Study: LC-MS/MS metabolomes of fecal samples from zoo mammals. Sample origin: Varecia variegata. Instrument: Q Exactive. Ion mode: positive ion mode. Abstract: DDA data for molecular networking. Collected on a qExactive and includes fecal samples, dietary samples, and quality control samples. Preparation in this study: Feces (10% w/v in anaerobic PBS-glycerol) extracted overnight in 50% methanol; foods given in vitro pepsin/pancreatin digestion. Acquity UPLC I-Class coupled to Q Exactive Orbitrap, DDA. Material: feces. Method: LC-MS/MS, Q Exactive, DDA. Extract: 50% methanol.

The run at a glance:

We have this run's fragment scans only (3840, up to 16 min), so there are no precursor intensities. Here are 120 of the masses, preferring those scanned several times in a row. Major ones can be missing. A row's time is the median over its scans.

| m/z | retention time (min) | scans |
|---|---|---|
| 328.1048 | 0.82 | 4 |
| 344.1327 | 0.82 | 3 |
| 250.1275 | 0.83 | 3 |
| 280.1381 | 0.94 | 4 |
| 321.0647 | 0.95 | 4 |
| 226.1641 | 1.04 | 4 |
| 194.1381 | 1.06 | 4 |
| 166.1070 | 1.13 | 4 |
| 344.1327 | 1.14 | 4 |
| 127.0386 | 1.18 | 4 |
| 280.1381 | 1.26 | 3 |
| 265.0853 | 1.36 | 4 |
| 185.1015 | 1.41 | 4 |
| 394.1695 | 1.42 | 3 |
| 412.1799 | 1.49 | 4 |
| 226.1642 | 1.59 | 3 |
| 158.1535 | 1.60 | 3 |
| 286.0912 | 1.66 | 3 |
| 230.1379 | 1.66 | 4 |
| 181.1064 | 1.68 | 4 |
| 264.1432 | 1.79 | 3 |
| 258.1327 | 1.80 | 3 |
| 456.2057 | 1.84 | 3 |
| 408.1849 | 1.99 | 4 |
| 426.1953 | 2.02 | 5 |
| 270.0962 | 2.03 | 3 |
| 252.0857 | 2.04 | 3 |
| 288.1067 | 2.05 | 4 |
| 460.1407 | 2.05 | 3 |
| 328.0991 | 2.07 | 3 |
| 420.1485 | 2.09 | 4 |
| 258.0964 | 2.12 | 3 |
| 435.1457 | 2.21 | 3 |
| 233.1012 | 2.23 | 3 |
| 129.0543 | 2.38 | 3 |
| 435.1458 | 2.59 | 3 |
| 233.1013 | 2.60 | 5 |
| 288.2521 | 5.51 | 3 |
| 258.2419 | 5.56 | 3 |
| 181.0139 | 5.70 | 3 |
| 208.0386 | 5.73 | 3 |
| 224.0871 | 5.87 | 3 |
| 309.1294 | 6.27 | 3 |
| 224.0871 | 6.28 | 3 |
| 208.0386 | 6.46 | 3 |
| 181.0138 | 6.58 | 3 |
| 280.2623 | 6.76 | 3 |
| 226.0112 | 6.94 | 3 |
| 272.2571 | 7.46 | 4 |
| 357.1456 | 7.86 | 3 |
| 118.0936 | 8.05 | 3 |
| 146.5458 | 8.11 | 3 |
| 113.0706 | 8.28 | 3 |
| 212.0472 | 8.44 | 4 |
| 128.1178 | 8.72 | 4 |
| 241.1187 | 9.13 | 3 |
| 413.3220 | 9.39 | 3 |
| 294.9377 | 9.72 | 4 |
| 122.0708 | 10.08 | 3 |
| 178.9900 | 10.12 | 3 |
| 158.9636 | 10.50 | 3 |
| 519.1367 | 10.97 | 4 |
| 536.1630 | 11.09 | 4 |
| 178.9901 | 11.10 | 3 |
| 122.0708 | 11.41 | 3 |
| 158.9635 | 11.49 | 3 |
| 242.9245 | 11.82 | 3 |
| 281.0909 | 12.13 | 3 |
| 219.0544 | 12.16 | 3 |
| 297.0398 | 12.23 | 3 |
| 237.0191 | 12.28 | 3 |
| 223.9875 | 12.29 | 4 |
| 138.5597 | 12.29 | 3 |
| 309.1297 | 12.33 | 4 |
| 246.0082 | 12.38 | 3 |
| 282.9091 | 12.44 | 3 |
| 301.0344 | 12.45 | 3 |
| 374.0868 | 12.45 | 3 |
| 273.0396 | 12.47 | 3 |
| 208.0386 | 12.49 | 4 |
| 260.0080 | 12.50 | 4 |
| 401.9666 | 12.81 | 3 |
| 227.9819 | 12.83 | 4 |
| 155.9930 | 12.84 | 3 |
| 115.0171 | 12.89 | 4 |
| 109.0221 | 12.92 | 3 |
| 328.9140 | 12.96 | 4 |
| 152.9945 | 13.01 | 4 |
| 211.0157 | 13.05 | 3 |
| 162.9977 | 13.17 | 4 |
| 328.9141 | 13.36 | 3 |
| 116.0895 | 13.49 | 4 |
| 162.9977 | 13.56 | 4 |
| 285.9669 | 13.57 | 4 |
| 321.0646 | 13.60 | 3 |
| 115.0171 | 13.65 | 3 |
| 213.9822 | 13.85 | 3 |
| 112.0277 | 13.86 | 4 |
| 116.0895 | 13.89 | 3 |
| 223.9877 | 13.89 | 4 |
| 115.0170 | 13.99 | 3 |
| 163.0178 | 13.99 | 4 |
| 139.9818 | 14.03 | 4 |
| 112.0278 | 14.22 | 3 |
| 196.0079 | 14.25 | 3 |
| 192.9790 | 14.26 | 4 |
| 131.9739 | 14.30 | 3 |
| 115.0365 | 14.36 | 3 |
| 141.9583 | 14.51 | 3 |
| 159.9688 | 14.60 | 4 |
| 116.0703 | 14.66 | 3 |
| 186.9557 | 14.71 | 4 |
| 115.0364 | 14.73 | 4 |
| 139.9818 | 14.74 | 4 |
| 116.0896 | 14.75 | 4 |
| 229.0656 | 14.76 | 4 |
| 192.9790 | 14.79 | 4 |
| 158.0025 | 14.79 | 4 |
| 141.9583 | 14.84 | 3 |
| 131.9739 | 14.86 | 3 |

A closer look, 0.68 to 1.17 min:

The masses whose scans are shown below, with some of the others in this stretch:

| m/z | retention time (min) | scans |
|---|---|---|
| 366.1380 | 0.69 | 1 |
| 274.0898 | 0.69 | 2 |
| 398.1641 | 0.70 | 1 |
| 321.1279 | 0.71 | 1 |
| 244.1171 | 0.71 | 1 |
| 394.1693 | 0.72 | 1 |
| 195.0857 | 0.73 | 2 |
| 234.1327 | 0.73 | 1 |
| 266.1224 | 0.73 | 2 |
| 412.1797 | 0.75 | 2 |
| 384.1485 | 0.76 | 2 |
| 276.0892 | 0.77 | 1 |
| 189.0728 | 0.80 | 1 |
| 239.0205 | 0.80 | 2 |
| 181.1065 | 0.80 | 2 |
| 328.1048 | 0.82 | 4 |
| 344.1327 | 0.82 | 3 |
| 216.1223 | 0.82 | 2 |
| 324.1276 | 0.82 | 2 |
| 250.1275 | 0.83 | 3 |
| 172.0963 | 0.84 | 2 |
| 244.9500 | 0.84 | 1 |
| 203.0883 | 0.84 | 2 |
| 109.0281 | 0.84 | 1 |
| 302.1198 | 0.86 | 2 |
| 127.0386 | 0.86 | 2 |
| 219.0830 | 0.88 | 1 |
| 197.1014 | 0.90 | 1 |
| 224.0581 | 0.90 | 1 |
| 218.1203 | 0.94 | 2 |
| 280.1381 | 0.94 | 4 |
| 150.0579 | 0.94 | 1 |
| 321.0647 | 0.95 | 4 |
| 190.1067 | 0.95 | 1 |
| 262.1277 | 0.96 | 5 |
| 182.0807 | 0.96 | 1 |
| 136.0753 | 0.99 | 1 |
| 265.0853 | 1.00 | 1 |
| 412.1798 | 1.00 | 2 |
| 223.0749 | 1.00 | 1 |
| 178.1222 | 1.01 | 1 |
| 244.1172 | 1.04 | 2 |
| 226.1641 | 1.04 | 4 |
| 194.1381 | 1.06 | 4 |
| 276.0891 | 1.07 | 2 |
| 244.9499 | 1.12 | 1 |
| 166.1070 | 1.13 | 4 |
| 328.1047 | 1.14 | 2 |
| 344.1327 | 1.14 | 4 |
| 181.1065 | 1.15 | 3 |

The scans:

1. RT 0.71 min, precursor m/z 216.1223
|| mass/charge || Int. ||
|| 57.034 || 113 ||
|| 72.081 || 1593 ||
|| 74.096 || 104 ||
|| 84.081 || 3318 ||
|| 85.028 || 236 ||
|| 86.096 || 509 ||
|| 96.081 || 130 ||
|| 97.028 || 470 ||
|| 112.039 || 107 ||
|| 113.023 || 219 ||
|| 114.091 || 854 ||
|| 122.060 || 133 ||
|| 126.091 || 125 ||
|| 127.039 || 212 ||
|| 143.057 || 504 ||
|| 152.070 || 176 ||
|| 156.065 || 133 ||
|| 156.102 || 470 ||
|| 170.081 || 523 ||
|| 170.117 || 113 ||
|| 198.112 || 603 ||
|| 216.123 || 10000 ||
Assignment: Ion formula C10H18NO4+; adduct and structure open.
Peak formulas, by exact mass:
  72.081 C4H10N+ loss of C6H8O4
  84.081 C5H10N+ loss of C5H8O4
  85.028 C4H5O2+ loss of C6H13NO2
  86.096 C5H12N+ loss of C5H6O4
  97.028 C5H5O2+ loss of C5H13NO2
  113.023 C5H5O3+ loss of C5H13NO
  114.091 C6H12NO+ loss of C4H6O3
  122.060 C7H8NO+
  127.039 C6H7O3+ loss of C4H11NO
  152.070 C8H10NO2+
  156.065 C7H10NO3+ loss of C3H8O
  156.102 C8H14NO2+ loss of C2H4O2
  170.081 C8H12NO3+ loss of C2H6O
  198.112 C10H16NO3+ loss of H2O
  216.123 C10H18NO4+ precursor

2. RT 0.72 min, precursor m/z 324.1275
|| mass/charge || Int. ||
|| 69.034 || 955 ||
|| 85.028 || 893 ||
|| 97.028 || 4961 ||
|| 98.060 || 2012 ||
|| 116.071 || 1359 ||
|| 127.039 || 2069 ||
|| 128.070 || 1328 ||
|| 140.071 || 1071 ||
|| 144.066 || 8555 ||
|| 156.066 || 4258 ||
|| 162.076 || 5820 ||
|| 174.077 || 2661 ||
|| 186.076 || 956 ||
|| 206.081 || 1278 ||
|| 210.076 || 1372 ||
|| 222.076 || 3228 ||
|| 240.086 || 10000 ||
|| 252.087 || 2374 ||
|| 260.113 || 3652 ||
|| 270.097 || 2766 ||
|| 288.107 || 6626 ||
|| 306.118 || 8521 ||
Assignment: Ion formula C12H22NO9+; adduct and structure open.
Peak formulas, by exact mass:
  69.034 C4H5O+
  85.028 C4H5O2+
  97.028 C5H5O2+
  98.060 C5H8NO+
  116.071 C5H10NO2+
  127.039 C6H7O3+ loss of C6H15NO6
  128.070 C6H10NO2+ loss of C6H12O7
  140.071 C7H10NO2+ loss of C5H12O7
  144.066 C6H10NO3+ loss of C6H12O6
  156.066 C7H10NO3+ loss of C5H12O6
  162.076 C6H12NO4+ loss of C6H10O5
  174.077 C7H12NO4+ loss of C5H10O5
  186.076 C8H12NO4+ loss of C4H10O5
  206.081 C11H12NO3+
  210.076 C10H12NO4+
  222.076 C11H12NO4+
  240.086 C11H14NO5+
  252.087 C12H14NO5+
  260.113 C11H18NO6+ loss of CH2O2 + H2O
  270.097 C12H16NO6+ loss of 3 H2O
  288.107 C12H18NO7+ loss of 2 H2O
  306.118 C12H20NO8+ loss of H2O

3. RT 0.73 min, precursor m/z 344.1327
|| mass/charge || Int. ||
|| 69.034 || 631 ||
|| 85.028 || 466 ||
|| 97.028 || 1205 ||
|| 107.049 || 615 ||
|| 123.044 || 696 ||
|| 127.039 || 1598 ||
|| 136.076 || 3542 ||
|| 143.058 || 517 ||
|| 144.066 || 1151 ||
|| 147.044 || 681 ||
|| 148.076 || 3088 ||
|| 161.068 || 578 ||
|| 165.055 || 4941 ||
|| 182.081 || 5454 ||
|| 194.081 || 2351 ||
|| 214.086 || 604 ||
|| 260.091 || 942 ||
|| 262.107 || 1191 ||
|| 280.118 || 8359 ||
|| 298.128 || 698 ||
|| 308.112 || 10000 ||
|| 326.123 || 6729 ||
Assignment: Ion C15H22NO8+, likely [M+H]+ of C15H21NO8; structure open. Class: Carboxylic acids and derivatives.
Candidates for C15H21NO8 [M+H]+, with the chance of each:
  N-(1-deoxy-fructopyranos-1-yl)-tyrosine betaine, O=C(O)C(Cc1ccc(O)cc1)NCC1(O)OCC(O)C(O)C1O (0.18)
  N-Fructosyl tyrosine, O=C(O)C(Cc1ccc(O)cc1)NCC1(O)OC(CO)C(O)C1O (0.17)
  O=C(O)C(Cc1ccc(O)cc1)NCC(=O)C(O)C(O)C(O)CO (0.03)
  something else (0.62)
Peak formulas, by exact mass:
  69.034 C4H5O+
  85.028 C4H5O2+
  97.028 C5H5O2+
  107.049 C7H7O+
  123.044 C7H7O2+
  127.039 C6H7O3+
  136.076 C8H10NO+
  144.066 C6H10NO3+
  147.044 C9H7O2+ loss of C6H15NO6
  148.076 C9H10NO+ loss of C6H12O7
  165.055 C9H9O3+ loss of C6H13NO5
  182.081 C9H12NO3+ loss of C6H10O5
  194.081 C10H12NO3+ loss of C5H10O5
  214.086 C13H12NO2+
  260.091 C14H14NO4+
  262.107 C14H16NO4+
  280.118 C14H18NO5+ loss of CH2O2 + H2O
  298.128 C14H20NO6+ loss of CH2O2
  308.112 C15H18NO6+ loss of 2 H2O
  326.123 C15H20NO7+ loss of H2O

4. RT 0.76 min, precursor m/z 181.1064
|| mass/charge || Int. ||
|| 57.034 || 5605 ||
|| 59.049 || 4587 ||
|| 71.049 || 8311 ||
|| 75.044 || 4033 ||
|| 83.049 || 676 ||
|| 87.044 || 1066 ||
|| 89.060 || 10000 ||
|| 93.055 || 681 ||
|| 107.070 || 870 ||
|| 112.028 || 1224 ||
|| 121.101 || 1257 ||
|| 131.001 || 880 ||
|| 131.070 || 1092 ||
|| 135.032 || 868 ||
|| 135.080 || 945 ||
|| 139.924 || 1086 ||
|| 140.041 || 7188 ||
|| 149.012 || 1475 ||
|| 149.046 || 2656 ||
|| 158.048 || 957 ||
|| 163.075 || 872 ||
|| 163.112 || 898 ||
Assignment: Ion C7H17O5+, likely [M+H]+ of C7H16O5; structure open.
Peak formulas, by exact mass:
  57.034 C3H5O+
  59.049 C3H7O+ loss of C4H10O4
  71.049 C4H7O+
  75.044 C3H7O2+ loss of C4H10O3
  83.049 C5H7O+
  87.044 C4H7O2+
  89.060 C4H9O2+ loss of C3H8O3
  93.055 C3H9O3+ loss of C4H8O2
  107.070 C4H11O3+ loss of C3H6O2
  131.070 C6H11O3+

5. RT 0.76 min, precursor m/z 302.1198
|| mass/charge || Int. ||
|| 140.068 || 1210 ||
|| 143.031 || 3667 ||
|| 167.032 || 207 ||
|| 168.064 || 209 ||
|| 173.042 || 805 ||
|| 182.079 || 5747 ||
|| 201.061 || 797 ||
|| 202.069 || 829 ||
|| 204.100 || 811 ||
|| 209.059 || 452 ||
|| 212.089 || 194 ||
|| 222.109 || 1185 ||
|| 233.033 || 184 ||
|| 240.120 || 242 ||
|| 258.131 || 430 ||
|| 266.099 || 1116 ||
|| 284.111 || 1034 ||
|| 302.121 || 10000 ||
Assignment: Ion C11H21NNaO7+, likely [M+Na]+ of C11H21NO7; structure open.
Candidates for C11H21NO7 [M+Na]+, with the chance of each:
  CC(C)C(NC(C=O)C(O)C(O)C(O)CO)C(=O)O (0.13)
  N-(1-deoxy-fructopyranos-1-yl)-valine betaine, CC(C)C(NCC1(O)OCC(O)C(O)C1O)C(=O)O (0.05)
  something else (0.82)
Peak formulas, by exact mass:
  140.068 C5H11NNaO2+ loss of C6H10O5
  143.031 C4H8NaO4+ loss of C7H13NO3
  173.042 C5H10NaO5+ loss of C6H11NO2
  182.079 C7H13NNaO3+ loss of C4H8O4
  202.069 C6H13NNaO5+ loss of C5H8O2
  222.109 C10H17NNaO3+ loss of CH4O4
  240.120 C10H19NNaO4+ loss of CH2O3
  258.131 C10H21NNaO5+ loss of CO2
  284.111 C11H19NNaO6+ loss of H2O
  302.121 C11H21NNaO7+ precursor

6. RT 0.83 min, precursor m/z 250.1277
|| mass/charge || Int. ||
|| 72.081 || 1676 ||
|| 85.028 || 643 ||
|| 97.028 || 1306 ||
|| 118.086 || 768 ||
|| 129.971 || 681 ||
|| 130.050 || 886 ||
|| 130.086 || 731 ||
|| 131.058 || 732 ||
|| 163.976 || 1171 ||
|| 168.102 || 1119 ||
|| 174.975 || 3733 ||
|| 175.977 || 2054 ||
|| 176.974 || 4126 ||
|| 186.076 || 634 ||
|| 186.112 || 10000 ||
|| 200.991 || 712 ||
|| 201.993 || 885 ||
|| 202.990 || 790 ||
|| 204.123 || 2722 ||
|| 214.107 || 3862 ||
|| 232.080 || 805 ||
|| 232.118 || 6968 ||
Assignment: Ion C10H20NO6+, likely [M+H]+ of C10H19NO6; structure open.
Peak formulas, by exact mass:
  72.081 C4H10N+ loss of C6H10O6
  85.028 C4H5O2+ loss of C6H15NO4
  97.028 C5H5O2+
  118.086 C5H12NO2+ loss of C5H8O4
  130.050 C5H8NO3+ loss of C5H12O3
  130.086 C6H12NO2+ loss of C4H8O4
  168.102 C9H14NO2+
  186.076 C8H12NO4+
  186.112 C9H16NO3+ loss of CH2O2 + H2O
  204.123 C9H18NO4+ loss of CH2O2
  214.107 C10H16NO4+ loss of 2 H2O
  232.118 C10H18NO5+ loss of H2O

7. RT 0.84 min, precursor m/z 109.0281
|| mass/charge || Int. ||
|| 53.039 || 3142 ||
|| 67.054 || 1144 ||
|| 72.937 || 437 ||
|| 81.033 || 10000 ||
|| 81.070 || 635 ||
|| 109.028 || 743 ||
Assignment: Ion formula C6H5O2+; adduct and structure open. Possibly formed in the source.
Peak formulas, by exact mass:
  53.039 C4H5+ loss of C2O2
  81.033 C5H5O+ loss of CO
  109.028 C6H5O2+ precursor

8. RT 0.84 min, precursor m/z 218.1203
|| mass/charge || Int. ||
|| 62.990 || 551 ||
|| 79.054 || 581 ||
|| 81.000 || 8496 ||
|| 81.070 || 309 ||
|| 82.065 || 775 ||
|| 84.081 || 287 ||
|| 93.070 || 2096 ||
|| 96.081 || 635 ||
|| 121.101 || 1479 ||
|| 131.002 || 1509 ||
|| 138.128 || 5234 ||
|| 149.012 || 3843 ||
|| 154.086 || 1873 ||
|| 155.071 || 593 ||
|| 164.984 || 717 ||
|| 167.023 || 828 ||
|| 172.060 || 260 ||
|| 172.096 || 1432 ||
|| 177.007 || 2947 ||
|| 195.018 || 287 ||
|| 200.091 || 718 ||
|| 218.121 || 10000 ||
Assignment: Ion C10H20NO2S+, likely [M+H]+ of C10H19NO2S; structure open. Class: Sulfonyls.
Candidates for C10H19NO2S [M+H]+, with the chance of each:
  9-methylsulfonylnonanenitrile, CS(=O)(=O)CCCCCCCCC#N (0.46)
  something else (0.54)
Peak formulas, by exact mass:
  62.990 CH3OS+ loss of C9H17NO
  79.054 C6H7+
  81.000 CH5O2S+ loss of C9H15N
  82.065 C5H8N+ loss of C5H12O2S
  93.070 C7H9+
  96.081 C6H10N+ loss of C4H10O2S
  121.101 C9H13+
  138.128 C9H16N+ loss of CH4O2S
  154.086 C8H12NO2+
  218.121 C10H20NO2S+ precursor

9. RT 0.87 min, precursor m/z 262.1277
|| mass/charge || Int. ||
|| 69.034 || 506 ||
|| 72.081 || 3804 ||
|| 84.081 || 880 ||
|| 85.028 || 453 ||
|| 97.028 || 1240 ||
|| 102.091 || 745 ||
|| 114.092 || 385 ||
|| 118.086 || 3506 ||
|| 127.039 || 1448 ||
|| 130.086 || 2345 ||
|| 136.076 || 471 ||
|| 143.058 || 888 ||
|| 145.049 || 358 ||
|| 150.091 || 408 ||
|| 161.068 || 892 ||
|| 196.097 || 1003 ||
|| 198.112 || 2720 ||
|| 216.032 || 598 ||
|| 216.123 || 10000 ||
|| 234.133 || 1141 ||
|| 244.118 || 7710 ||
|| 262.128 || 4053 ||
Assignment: Ion formula C11H20NO6+; adduct and structure open. Class: Carboxylic acids and derivatives.
Peak formulas, by exact mass:
  69.034 C4H5O+ loss of C7H15NO5
  72.081 C4H10N+ loss of C7H10O6
  84.081 C5H10N+ loss of C6H10O6
  85.028 C4H5O2+ loss of C7H15NO4
  97.028 C5H5O2+ loss of C6H15NO4
  102.091 C5H12NO+ loss of C6H8O5
  118.086 C5H12NO2+ loss of C6H8O4
  127.039 C6H7O3+ loss of C5H13NO3
  130.086 C6H12NO2+ loss of C5H8O4
  136.076 C8H10NO+
  150.091 C9H12NO+
  196.097 C10H14NO3+
  198.112 C10H16NO3+ loss of CH2O2 + H2O
  216.123 C10H18NO4+ loss of CH2O2
  234.133 C10H20NO5+ loss of CO
  244.118 C11H18NO5+ loss of H2O
  262.128 C11H20NO6+ precursor

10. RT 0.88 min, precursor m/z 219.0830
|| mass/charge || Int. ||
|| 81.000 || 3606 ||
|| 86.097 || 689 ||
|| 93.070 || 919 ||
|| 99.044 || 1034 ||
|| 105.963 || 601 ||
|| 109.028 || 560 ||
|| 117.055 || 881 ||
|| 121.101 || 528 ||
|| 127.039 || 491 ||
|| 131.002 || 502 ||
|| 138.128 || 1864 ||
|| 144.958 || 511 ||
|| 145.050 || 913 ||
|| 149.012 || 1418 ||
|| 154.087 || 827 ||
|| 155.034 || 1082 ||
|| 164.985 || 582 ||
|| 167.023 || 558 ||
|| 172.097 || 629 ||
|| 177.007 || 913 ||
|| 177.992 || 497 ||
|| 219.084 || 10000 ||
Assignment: By mass alone: 121.101 C9H13+, 93.070 C7H9+. No confident formula. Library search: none.

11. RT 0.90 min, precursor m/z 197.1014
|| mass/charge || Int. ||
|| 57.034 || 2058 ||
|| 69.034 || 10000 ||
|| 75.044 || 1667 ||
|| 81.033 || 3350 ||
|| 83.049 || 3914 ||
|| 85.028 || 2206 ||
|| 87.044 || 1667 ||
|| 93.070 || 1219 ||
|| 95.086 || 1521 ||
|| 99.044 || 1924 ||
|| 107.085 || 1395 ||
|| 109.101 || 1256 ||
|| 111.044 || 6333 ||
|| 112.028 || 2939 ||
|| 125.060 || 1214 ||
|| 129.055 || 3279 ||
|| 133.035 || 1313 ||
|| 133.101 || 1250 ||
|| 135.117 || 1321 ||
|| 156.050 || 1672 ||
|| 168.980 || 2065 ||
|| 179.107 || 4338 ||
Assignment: Ion formula C7H17O6+; adduct and structure open.
Peak formulas, by exact mass:
  57.034 C3H5O+
  69.034 C4H5O+
  75.044 C3H7O2+ loss of C4H10O4
  81.033 C5H5O+
  83.049 C5H7O+
  85.028 C4H5O2+
  87.044 C4H7O2+
  99.044 C5H7O2+
  111.044 C6H7O2+
  125.060 C7H9O2+
  129.055 C6H9O3+

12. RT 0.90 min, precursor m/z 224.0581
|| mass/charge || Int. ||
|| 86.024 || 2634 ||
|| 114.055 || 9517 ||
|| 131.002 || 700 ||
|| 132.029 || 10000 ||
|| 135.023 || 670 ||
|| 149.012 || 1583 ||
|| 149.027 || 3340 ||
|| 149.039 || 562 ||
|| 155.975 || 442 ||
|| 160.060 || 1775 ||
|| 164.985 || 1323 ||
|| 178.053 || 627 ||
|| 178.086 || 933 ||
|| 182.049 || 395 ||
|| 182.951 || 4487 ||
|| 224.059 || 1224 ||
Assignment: Ion C7H14NO5S+, likely [M+H]+ of C7H13NO5S; structure open. Class: Carboxylic acids and derivatives.
Peak formulas, by exact mass:
  86.024 C3H4NO2+ loss of C4H10O3S
  114.055 C5H8NO2+ loss of C2H6O3S
  132.029 C4H6NO4+ loss of C3H8OS
  149.027 C5H9O3S+ loss of C2H5NO2
  160.060 C6H10NO4+ loss of CH4OS
  164.985 C4H5O5S+ loss of C3H9N
  178.053 C6H12NO3S+ loss of CH2O2
  224.059 C7H14NO5S+ precursor

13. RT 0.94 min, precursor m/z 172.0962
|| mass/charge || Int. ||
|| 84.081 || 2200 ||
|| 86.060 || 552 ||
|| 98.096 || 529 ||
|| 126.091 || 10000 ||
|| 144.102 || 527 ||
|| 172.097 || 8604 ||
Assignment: Ion formula C8H14NO3+; adduct and structure open.
Peak formulas, by exact mass:
  84.081 C5H10N+ loss of C3H4O3
  86.060 C4H8NO+ loss of C4H6O2
  98.096 C6H12N+ loss of C2H2O3
  126.091 C7H12NO+ loss of CH2O2
  144.102 C7H14NO2+ loss of CO
  172.097 C8H14NO3+ precursor

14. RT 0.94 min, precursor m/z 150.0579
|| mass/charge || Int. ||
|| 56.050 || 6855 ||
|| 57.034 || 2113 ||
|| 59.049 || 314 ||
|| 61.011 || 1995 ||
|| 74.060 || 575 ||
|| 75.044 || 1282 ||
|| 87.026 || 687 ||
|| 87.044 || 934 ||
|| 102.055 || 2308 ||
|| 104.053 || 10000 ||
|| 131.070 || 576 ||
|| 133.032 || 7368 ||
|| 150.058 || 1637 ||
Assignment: Neutral formula C5H11NO2S ([M+H]+); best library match Methionine, SMILES CSCCC(N)C(=O)O.
Peak formulas, by exact mass:
  56.050 C3H6N+ loss of C2H6O2S
  61.011 C2H5S+ loss of C3H7NO2
  74.060 C3H8NO+ loss of C2H4OS
  87.026 C4H7S+ loss of CH5NO2
  102.055 C4H8NO2+ loss of CH4S
  104.053 C4H10NS+ loss of CH2O2
  133.032 C5H9O2S+ loss of NH3
  150.058 C5H12NO2S+ precursor

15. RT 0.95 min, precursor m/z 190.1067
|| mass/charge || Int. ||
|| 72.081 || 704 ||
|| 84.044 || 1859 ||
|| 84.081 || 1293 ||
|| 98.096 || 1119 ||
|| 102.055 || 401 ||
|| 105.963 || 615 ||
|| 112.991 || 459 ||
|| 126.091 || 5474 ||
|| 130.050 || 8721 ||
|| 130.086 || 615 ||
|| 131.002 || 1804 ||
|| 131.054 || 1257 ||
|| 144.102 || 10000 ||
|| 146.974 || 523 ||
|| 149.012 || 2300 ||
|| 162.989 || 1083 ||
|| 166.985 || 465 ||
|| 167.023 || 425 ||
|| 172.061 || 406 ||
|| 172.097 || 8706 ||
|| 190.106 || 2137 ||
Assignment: Ion formula C8H16NO4+; adduct and structure open.
Peak formulas, by exact mass:
  72.081 C4H10N+ loss of C4H6O4
  84.044 C4H6NO+ loss of C4H10O3
  84.081 C5H10N+ loss of C3H6O4
  98.096 C6H12N+ loss of C2H4O4
  102.055 C4H8NO2+ loss of C4H8O2
  126.091 C7H12NO+ loss of CH2O2 + H2O
  130.050 C5H8NO3+ loss of C3H8O
  130.086 C6H12NO2+ loss of C2H4O2
  144.102 C7H14NO2+ loss of CH2O2
  172.097 C8H14NO3+ loss of H2O
  190.106 C8H16NO4+ precursor

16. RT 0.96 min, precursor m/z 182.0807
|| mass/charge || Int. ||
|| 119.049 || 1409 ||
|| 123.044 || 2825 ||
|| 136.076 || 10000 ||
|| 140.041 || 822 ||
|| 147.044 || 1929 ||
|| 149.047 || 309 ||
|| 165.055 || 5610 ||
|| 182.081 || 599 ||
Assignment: Neutral formula C9H11NO3 ([M+H]+); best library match Tyrosine, SMILES NC(Cc1ccc(O)cc1)C(=O)O.
Peak formulas, by exact mass:
  119.049 C8H7O+ loss of CH5NO2
  123.044 C7H7O2+ loss of C2H5NO
  136.076 C8H10NO+ loss of CH2O2
  147.044 C9H7O2+ loss of H2O + NH3
  165.055 C9H9O3+ loss of NH3
  182.081 C9H12NO3+ precursor

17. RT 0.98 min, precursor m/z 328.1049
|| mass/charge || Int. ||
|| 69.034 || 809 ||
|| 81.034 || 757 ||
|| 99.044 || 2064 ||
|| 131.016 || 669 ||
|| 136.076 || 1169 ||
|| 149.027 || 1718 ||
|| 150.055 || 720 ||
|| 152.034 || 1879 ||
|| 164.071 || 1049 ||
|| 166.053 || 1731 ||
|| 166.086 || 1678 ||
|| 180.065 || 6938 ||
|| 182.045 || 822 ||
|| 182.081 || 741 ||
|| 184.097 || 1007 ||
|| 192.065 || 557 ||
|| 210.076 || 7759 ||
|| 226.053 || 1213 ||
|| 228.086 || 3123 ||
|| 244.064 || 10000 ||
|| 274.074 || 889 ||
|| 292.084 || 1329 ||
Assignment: Ion C11H22NO8S+, likely [M+H]+ of C11H21NO8S; structure open. Class: Carboxylic acids and derivatives.
Candidates for C11H21NO8S [M+H]+, with the chance of each:
  CS(=O)CCC(NCC(=O)C(O)C(O)C(O)CO)C(=O)O (in silico) (0.13)
  something else (0.87)
Peak formulas, by exact mass:
  69.034 C4H5O+
  81.034 C5H5O+
  99.044 C5H7O2+
  131.016 C5H7O2S+ loss of C6H15NO6
  136.076 C8H10NO+
  149.027 C5H9O3S+ loss of C6H13NO5
  150.055 C8H8NO2+
  152.034 C7H6NO3+
  164.071 C9H10NO2+
  166.053 C5H12NO3S+ loss of C6H10O5
  166.086 C9H12NO2+
  180.065 C9H10NO3+
  182.045 C8H8NO4+
  182.081 C9H12NO3+
  184.097 C9H14NO3+
  192.065 C10H10NO3+
  210.076 C10H12NO4+
  226.053 C10H12NO3S+
  228.086 C10H14NO5+
  244.064 C10H14NO4S+
  274.074 C11H16NO5S+ loss of 3 H2O

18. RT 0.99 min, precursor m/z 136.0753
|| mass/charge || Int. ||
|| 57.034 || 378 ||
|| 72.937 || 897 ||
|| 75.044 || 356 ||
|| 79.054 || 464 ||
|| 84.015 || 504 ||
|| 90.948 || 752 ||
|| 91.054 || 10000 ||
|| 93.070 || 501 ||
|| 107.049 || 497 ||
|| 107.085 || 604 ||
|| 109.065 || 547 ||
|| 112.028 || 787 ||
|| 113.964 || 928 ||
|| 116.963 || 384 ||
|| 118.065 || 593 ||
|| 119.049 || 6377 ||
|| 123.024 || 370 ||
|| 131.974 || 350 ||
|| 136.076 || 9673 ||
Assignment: Ion formula C8H10NO+; adduct and structure open. Possibly formed in the source.
Peak formulas, by exact mass:
  79.054 C6H7+ loss of C2H3NO
  91.054 C7H7+ loss of CH3NO
  93.070 C7H9+ loss of HNCO
  107.049 C7H7O+ loss of CH3N
  109.065 C7H9O+ loss of HCN
  118.065 C8H8N+ loss of H2O
  119.049 C8H7O+ loss of NH3
  136.076 C8H10NO+ precursor

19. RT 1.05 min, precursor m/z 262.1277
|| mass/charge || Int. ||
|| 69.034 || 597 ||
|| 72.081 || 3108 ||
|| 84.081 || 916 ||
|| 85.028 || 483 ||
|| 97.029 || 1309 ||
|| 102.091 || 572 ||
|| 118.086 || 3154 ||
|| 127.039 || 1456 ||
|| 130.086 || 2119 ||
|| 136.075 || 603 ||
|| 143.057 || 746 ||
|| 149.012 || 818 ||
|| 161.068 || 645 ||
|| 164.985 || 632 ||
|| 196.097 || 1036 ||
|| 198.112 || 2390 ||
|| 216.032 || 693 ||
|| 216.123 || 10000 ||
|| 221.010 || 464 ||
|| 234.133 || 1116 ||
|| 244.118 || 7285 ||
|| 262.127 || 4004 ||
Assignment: Ion formula C11H20NO6+; adduct and structure open.
Peak formulas, by exact mass:
  69.034 C4H5O+ loss of C7H15NO5
  72.081 C4H10N+ loss of C7H10O6
  84.081 C5H10N+ loss of C6H10O6
  85.028 C4H5O2+ loss of C7H15NO4
  97.029 C5H5O2+ loss of C6H15NO4
  102.091 C5H12NO+ loss of C6H8O5
  118.086 C5H12NO2+ loss of C6H8O4
  127.039 C6H7O3+ loss of C5H13NO3
  130.086 C6H12NO2+ loss of C5H8O4
  136.075 C8H10NO+
  196.097 C10H14NO3+
  198.112 C10H16NO3+ loss of CH2O2 + H2O
  216.123 C10H18NO4+ loss of CH2O2
  234.133 C10H20NO5+ loss of CO
  244.118 C11H18NO5+ loss of H2O
  262.127 C11H20NO6+ precursor

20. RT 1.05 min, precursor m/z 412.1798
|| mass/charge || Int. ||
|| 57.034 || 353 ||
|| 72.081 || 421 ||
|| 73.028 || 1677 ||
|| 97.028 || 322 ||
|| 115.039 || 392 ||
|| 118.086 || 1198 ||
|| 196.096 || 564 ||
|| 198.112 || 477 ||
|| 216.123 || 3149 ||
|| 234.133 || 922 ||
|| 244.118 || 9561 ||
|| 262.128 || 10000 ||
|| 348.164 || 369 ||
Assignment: Ion formula C16H30NO11+; adduct and structure open. Class: Carboxylic acids and derivatives.
Peak formulas, by exact mass:
  72.081 C4H10N+
  73.028 C3H5O2+
  118.086 C5H12NO2+
  196.096 C10H14NO3+
  198.112 C10H16NO3+
  216.123 C10H18NO4+ loss of C6H12O7
  234.133 C10H20NO5+ loss of C6H10O6
  244.118 C11H18NO5+ loss of C5H12O6
  262.128 C11H20NO6+ loss of C5H10O5

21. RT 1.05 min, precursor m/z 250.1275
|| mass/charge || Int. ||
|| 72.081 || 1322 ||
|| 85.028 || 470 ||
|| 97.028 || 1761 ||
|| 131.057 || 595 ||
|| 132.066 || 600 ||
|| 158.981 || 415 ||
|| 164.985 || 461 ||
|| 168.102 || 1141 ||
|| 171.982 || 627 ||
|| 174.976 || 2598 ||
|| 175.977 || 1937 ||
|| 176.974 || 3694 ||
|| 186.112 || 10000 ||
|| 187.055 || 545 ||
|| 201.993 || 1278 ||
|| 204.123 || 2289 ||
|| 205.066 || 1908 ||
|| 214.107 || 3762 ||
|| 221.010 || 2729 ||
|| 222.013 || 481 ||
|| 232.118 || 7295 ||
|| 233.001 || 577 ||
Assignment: Ion C10H20NO6+, likely [M+H]+ of C10H19NO6; structure open.
Peak formulas, by exact mass:
  72.081 C4H10N+ loss of C6H10O6
  85.028 C4H5O2+ loss of C6H15NO4
  97.028 C5H5O2+
  132.066 C5H10NO3+ loss of C5H10O3
  168.102 C9H14NO2+
  186.112 C9H16NO3+ loss of CH2O2 + H2O
  204.123 C9H18NO4+ loss of CH2O2
  214.107 C10H16NO4+ loss of 2 H2O
  232.118 C10H18NO5+ loss of H2O

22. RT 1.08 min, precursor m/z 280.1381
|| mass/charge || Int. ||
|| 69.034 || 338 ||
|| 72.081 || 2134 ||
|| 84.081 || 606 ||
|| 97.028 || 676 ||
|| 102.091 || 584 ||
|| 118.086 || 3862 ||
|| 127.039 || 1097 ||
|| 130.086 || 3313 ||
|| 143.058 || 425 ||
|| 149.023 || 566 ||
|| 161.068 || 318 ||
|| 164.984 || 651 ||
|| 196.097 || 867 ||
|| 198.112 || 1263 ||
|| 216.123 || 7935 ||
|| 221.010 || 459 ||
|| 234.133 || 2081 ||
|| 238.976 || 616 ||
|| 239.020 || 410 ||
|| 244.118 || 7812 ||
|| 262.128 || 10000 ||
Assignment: This mass peaks at the same time as that of scan 5, and together they fit one molecule, C11H21NO7, as [M+Na]+ there and [M+H]+ here. So this ion is probably C11H22NO7+.
Peak formulas, by exact mass:
  72.081 C4H10N+
  84.081 C5H10N+ loss of C6H12O7
  97.028 C5H5O2+
  102.091 C5H12NO+ loss of C6H10O6
  118.086 C5H12NO2+ loss of C6H10O5
  130.086 C6H12NO2+ loss of C5H10O5
  196.097 C10H14NO3+
  198.112 C10H16NO3+
  216.123 C10H18NO4+ loss of CH2O2 + H2O
  234.133 C10H20NO5+ loss of CH2O2
  244.118 C11H18NO5+ loss of 2 H2O
  262.128 C11H20NO6+ loss of H2O

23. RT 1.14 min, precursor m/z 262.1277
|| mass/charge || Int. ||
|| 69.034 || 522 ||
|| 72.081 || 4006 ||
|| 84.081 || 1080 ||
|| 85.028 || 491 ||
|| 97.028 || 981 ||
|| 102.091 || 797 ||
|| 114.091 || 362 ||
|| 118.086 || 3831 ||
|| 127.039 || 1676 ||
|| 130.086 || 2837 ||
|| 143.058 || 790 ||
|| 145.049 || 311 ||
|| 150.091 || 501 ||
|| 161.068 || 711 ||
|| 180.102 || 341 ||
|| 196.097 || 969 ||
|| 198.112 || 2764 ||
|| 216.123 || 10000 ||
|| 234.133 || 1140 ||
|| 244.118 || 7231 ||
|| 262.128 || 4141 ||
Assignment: Ion formula C11H20NO6+; adduct and structure open.
Peak formulas, by exact mass:
  69.034 C4H5O+ loss of C7H15NO5
  72.081 C4H10N+ loss of C7H10O6
  84.081 C5H10N+ loss of C6H10O6
  85.028 C4H5O2+ loss of C7H15NO4
  97.028 C5H5O2+ loss of C6H15NO4
  102.091 C5H12NO+ loss of C6H8O5
  118.086 C5H12NO2+ loss of C6H8O4
  127.039 C6H7O3+ loss of C5H13NO3
  130.086 C6H12NO2+ loss of C5H8O4
  150.091 C9H12NO+
  196.097 C10H14NO3+
  198.112 C10H16NO3+ loss of CH2O2 + H2O
  216.123 C10H18NO4+ loss of CH2O2
  234.133 C10H20NO5+ loss of CO
  244.118 C11H18NO5+ loss of H2O
  262.128 C11H20NO6+ precursor

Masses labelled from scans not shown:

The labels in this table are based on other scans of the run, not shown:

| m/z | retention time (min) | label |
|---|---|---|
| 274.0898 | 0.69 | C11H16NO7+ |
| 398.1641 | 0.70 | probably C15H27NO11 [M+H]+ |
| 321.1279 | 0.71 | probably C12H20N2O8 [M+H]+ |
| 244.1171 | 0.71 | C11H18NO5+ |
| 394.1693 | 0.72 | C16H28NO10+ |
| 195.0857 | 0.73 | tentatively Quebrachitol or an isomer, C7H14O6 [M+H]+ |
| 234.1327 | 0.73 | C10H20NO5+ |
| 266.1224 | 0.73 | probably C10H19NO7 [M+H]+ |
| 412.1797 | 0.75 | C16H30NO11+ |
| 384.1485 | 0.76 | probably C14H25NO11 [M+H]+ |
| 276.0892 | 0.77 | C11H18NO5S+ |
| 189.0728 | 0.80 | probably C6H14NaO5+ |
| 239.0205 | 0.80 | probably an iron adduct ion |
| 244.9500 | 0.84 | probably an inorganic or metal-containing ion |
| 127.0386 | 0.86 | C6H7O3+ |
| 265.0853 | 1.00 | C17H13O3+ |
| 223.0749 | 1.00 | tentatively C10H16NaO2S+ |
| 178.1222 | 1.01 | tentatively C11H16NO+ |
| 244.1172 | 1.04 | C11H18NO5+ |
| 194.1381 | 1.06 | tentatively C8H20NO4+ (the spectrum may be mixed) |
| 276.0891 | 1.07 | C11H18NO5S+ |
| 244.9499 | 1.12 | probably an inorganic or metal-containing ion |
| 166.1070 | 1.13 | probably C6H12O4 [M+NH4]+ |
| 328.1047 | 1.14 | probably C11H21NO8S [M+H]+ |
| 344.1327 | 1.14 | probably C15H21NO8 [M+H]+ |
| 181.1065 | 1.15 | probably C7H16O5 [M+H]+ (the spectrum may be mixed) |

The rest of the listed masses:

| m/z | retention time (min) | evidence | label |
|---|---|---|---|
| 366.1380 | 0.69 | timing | probably [M+H-H2O]+ of the molecule that gives 384.1485 (C14H25NO11) |
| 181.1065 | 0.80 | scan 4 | probably C7H16O5 [M+H]+ |
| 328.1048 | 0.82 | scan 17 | probably C11H21NO8S [M+H]+ |
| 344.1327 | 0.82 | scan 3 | probably C15H21NO8 [M+H]+ |
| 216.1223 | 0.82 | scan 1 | C10H18NO4+ |
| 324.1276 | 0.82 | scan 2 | C12H22NO9+ |
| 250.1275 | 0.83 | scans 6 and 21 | probably C10H19NO6 [M+H]+ |
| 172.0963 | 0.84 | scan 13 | C8H14NO3+ |
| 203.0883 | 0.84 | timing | probably [M+Na]+ of the molecule that gives 181.1065 (C7H16O5) |
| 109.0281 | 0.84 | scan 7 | C6H5O2+ |
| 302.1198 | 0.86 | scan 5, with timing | probably [M+Na]+ of the molecule that gives 280.1381 (C11H21NO7) |
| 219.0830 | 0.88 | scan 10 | unknown |
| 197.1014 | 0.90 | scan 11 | C7H17O6+ |
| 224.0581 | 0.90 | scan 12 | probably C7H13NO5S [M+H]+ |
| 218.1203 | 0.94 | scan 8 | probably C10H19NO2S [M+H]+ |
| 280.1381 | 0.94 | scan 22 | probably C11H21NO7 [M+H]+ |
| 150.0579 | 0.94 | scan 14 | putatively Methionine, C5H11NO2S [M+H]+ |
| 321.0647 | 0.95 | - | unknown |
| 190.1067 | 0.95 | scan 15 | C8H16NO4+ |
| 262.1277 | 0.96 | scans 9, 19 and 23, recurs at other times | C11H20NO6+ (perhaps background, or a peak's tail) |
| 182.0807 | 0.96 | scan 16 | putatively Tyrosine, C9H11NO3 [M+H]+ |
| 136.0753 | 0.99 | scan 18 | C8H10NO+ |
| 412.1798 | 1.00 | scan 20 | C16H30NO11+ |
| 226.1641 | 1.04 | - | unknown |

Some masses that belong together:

- At 0.76 min, 2 masses probably come from one molecule, C14H25NO11: 384.1485 [M+H]+ and 366.1380 [M+H-H2O]+.
- At 0.80 min, 2 masses probably come from one molecule, C7H16O5: 181.1065 [M+H]+ and 203.0883 [M+Na]+.
- At 0.94 min, 2 masses probably come from one molecule, C11H21NO7: 280.1381 [M+H]+ and 302.1198 [M+Na]+.